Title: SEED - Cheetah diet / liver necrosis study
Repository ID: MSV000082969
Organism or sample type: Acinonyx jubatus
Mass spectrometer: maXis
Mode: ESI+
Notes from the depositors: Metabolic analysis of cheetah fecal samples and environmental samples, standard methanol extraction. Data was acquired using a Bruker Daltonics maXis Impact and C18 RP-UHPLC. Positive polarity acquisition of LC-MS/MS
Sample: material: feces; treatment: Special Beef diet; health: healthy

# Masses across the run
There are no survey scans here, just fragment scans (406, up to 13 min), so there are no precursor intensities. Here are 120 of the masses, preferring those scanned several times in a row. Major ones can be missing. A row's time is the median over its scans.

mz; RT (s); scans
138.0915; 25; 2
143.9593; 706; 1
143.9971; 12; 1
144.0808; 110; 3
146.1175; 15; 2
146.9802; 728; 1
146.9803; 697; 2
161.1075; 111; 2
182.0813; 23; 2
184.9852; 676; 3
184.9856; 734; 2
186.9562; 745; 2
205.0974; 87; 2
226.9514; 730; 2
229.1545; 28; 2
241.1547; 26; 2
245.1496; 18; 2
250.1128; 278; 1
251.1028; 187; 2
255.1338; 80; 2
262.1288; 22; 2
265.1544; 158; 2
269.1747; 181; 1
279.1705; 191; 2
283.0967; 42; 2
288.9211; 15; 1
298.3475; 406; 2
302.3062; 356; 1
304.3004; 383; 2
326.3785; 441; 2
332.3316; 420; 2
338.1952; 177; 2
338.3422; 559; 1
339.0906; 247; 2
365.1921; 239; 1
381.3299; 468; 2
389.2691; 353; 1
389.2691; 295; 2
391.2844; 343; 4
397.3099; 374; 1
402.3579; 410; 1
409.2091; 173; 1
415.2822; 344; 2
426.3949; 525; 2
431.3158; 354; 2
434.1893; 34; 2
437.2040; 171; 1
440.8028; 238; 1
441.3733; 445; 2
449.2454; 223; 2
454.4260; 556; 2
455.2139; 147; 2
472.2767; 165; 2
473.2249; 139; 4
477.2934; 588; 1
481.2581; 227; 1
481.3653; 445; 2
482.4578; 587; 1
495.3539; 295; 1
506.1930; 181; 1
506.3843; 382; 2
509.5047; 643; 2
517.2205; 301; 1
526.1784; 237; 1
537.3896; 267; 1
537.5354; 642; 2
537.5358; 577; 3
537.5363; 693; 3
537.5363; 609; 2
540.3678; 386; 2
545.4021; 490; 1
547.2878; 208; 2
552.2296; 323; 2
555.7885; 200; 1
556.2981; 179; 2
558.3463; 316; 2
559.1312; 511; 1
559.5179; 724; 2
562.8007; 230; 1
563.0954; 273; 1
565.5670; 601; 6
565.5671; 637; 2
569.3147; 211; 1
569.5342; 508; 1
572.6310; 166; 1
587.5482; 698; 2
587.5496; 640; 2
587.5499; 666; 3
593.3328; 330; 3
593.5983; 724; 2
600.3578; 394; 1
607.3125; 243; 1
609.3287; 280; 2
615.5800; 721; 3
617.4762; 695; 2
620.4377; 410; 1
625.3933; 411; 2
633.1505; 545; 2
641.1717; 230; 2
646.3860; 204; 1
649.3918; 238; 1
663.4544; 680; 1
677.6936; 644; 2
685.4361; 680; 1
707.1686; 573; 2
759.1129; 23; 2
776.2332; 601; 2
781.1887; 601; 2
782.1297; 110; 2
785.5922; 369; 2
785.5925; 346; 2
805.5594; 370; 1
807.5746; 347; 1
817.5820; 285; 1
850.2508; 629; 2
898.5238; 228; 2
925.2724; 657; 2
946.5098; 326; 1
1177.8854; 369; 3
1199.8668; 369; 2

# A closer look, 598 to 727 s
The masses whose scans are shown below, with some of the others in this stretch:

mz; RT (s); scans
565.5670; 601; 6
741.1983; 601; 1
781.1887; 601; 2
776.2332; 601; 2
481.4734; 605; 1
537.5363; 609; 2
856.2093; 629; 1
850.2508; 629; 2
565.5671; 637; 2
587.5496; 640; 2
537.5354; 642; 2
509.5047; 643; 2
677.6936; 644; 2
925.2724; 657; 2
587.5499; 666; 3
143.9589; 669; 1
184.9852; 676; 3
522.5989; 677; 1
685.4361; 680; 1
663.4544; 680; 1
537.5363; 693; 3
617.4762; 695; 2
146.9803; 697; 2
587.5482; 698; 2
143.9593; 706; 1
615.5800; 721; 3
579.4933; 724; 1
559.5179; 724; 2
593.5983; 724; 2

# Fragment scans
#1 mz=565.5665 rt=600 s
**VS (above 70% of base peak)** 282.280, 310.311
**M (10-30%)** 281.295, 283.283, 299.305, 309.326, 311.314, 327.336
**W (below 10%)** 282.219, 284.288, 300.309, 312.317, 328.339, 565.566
Likely N-[2-(hexadecanoylamino)ethyl]octadecanamide, CCCCCCCCCCCCCCCCCC(=O)NCCNC(=O)CCCCCCCCCCCCCCC or a close isomer (C36H72N2O2, [M+H]+). Class: Fatty Acyls.
Assigned peaks: 281.295 C18H37N2+; 282.280 C18H36NO+; 299.305 C18H39N2O+; 309.326 C20H41N2+; 310.311 C20H40NO+; 327.336 C20H43N2O+; 565.566 precursor

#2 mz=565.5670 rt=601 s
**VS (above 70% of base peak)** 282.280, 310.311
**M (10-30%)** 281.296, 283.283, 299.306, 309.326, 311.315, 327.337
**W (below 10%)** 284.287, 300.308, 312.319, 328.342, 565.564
Likely N-[2-(hexadecanoylamino)ethyl]octadecanamide, CCCCCCCCCCCCCCCCCC(=O)NCCNC(=O)CCCCCCCCCCCCCCC or a close isomer (C36H72N2O2, [M+H]+). Class: Fatty Acyls.
Assigned peaks: 281.296 C18H37N2+; 282.280 C18H36NO+; 299.306 C18H39N2O+; 309.326 C20H41N2+; 310.311 C20H40NO+; 327.337 C20H43N2O+; 565.564 precursor

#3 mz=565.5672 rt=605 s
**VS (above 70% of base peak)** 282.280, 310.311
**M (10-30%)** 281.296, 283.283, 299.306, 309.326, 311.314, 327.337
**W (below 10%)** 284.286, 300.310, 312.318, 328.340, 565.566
Likely N-[2-(hexadecanoylamino)ethyl]octadecanamide, CCCCCCCCCCCCCCCCCC(=O)NCCNC(=O)CCCCCCCCCCCCCCC or a close isomer (C36H72N2O2, [M+H]+). Class: Fatty Acyls.
Assigned peaks: 281.296 C18H37N2+; 282.280 C18H36NO+; 299.306 C18H39N2O+; 309.326 C20H41N2+; 310.311 C20H40NO+; 327.337 C20H43N2O+; 565.566 precursor

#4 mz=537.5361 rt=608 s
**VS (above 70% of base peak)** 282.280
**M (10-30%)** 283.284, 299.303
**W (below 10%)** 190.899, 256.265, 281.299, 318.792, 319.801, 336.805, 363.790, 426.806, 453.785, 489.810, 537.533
Tentatively N-[2-(hexadecanoylamino)ethyl]hexadecanamide, CCCCCCCCCCCCCCCC(=O)NCCNC(=O)CCCCCCCCCCCCCCC or a related isomer (C34H68N2O2, [M+H]+). Class: Fatty Acyls.
Assigned peaks: 282.280 C18H36NO+; 537.533 precursor

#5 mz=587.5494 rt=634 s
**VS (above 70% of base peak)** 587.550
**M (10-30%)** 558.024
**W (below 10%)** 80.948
Reads as inorganic or metal-containing ion. This scan alone may not settle the call.

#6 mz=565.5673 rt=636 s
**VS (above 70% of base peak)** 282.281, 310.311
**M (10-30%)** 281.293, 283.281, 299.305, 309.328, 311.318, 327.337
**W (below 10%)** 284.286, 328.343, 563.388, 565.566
Likely N-[2-(hexadecanoylamino)ethyl]octadecanamide, CCCCCCCCCCCCCCCCCC(=O)NCCNC(=O)CCCCCCCCCCCCCCC or a close isomer (C36H72N2O2, [M+H]+). Class: Fatty Acyls.
Assigned peaks: 299.305 C18H39N2O+; 309.328 C20H41N2+; 310.311 C20H40NO+; 327.337 C20H43N2O+; 565.566 precursor

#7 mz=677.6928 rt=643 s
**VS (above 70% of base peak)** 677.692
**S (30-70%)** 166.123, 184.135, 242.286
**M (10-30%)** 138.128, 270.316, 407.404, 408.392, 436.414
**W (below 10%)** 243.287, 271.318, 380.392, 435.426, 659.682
Precursor loses H2O to 659.682. Small ions: 166.123 C10H16NO+, 138.128 C9H16N+.

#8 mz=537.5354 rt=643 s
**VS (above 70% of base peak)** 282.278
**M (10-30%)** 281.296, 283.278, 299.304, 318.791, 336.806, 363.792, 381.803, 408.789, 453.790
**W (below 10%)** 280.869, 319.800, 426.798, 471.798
Ion formula C34H69N2O2+; adduct and structure open.

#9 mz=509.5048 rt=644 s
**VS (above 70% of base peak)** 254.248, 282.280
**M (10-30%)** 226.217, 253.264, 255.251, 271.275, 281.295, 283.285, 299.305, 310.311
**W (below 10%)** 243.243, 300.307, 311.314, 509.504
Tentatively N-[2-(tetradecanoylamino)ethyl]hexadecanamide, CCCCCCCCCCCCCCCC(=O)NCCNC(=O)CCCCCCCCCCCCC or a related isomer (C32H64N2O2, [M+H]+). Class: Fatty Acyls.
Assigned peaks: 226.217 C14H28NO+; 243.243 C14H31N2O+; 253.264 C16H33N2+; 254.248 C16H32NO+; 271.275 C16H35N2O+; 281.295 C18H37N2+; 282.280 C18H36NO+; 299.305 C18H39N2O+; 310.311 C20H40NO+; 509.504 precursor

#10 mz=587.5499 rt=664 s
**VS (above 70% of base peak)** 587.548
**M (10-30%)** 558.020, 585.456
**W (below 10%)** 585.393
Reads as inorganic or metal-containing ion. This scan alone may not settle the call.

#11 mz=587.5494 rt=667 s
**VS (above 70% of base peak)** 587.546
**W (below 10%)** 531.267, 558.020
Reads as inorganic or metal-containing ion. This scan alone may not settle the call.

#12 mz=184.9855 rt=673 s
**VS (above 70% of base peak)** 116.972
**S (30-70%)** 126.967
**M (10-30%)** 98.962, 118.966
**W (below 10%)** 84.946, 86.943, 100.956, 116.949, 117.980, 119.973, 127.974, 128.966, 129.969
Reads as inorganic or metal-containing ion.

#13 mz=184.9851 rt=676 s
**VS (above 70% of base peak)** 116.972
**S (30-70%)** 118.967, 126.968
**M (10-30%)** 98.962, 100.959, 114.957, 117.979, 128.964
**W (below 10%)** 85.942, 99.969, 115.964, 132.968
Reads as inorganic or metal-containing ion.

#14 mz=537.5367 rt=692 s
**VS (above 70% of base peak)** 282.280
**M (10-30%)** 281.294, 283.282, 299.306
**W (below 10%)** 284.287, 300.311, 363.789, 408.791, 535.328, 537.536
Tentative composition C34H69N2O2+. This scan alone may not settle the call.

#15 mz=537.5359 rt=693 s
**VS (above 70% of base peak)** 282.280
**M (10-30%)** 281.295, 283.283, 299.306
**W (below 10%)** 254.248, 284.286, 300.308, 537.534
Tentatively N-[2-(hexadecanoylamino)ethyl]hexadecanamide, CCCCCCCCCCCCCCCC(=O)NCCNC(=O)CCCCCCCCCCCCCCC or a related isomer (C34H68N2O2, [M+H]+). Class: Fatty Acyls.
Assigned peaks: 281.295 C18H37N2+; 282.280 C18H36NO+; 299.306 C18H39N2O+; 537.534 precursor

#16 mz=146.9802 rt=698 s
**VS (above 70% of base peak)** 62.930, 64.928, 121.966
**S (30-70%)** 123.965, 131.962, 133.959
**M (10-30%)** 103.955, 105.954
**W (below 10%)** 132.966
Reads as inorganic or metal-containing ion.

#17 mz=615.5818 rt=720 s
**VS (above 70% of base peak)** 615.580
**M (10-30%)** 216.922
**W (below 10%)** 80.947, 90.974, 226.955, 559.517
Ion formula C38H76N2NaO2+; adduct and structure open. Another ion of the same compound would help confirm this.

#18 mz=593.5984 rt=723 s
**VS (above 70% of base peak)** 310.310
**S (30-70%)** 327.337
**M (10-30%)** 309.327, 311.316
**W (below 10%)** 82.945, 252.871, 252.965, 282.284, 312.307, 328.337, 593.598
Likely CCCCCCCCCCCCCCCCCC(=O)NCCNC(=O)CCCCCCCCCCCCCCCCC or a close isomer (C38H76N2O2, [M+H]+). Class: Fatty Acyls.
Assigned peaks: 309.327 C20H41N2+; 310.310 C20H40NO+; 327.337 C20H43N2O+; 593.598 precursor

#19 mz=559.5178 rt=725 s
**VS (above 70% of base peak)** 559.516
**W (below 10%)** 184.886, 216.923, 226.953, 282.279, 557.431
Reads as inorganic or metal-containing ion. This scan alone may not settle the call.

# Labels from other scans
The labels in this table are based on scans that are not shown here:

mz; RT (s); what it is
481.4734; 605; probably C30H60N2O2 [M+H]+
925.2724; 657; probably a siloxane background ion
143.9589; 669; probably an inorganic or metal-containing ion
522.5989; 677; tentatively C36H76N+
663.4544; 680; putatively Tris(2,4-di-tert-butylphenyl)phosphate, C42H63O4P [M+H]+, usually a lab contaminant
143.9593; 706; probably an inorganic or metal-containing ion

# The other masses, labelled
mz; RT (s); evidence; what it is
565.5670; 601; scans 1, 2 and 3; likely N-[2-(hexadecanoylamino)ethyl]octadecanamide or an isomer, C36H72N2O2 [M+H]+, usually a lab contaminant
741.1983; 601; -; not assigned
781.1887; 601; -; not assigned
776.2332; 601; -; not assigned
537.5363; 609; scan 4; tentatively N-[2-(hexadecanoylamino)ethyl]hexadecanamide or an isomer, C34H68N2O2 [M+H]+, usually a lab contaminant
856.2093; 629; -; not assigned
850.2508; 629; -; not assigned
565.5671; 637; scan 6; likely N-[2-(hexadecanoylamino)ethyl]octadecanamide or an isomer, C36H72N2O2 [M+H]+, usually a lab contaminant
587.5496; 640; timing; probably [M+Na]+ of the molecule that gives 565.5671 (likely N-[2-(hexadecanoylamino)ethyl]octadecanamide or an isomer), usually a lab contaminant
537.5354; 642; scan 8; probably C34H69N2O2+
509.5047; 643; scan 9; tentatively N-[2-(tetradecanoylamino)ethyl]hexadecanamide or an isomer, C32H64N2O2 [M+H]+, usually a lab contaminant
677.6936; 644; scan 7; not assigned
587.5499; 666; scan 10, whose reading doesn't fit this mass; not assigned
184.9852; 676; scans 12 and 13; probably an inorganic or metal-containing ion
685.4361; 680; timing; probably [M+Na]+ of the molecule that gives 663.4544 (putatively Tris(2,4-di-tert-butylphenyl)phosphate), usually a lab contaminant
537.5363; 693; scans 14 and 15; tentatively N-[2-(hexadecanoylamino)ethyl]hexadecanamide or an isomer, C34H68N2O2 [M+H]+, usually a lab contaminant
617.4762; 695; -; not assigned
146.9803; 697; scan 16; probably an inorganic or metal-containing ion
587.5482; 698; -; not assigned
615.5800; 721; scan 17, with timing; probably [M+Na]+ of the molecule that gives 593.5983 (C38H76N2O2), usually a lab contaminant
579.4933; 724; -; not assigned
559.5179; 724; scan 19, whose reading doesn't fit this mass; not assigned
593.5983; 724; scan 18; likely CCCCCCCCCCCCCCCCCC(=O)NCCNC(=O)CCCCCCCCCCCCCCCCC or an isomer, C38H76N2O2 [M+H]+, usually a lab contaminant

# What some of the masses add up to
- At 637 s, 2 masses probably come from one molecule, likely N-[2-(hexadecanoylamino)ethyl]octadecanamide or an isomer (C36H72N2O2), usually a lab contaminant: 565.5671 [M+H]+ and 587.5496 [M+Na]+.
- At 680 s, 2 masses probably come from one molecule, putatively Tris(2,4-di-tert-butylphenyl)phosphate (C42H63O4P), usually a lab contaminant: 663.4544 [M+H]+ and 685.4361 [M+Na]+.
- At 724 s, 2 masses probably come from one molecule, likely CCCCCCCCCCCCCCCCCC(=O)NCCNC(=O)CCCCCCCCCCCCCCCCC or an isomer (C38H76N2O2), usually a lab contaminant: 593.5983 [M+H]+ and 615.5800 [M+Na]+.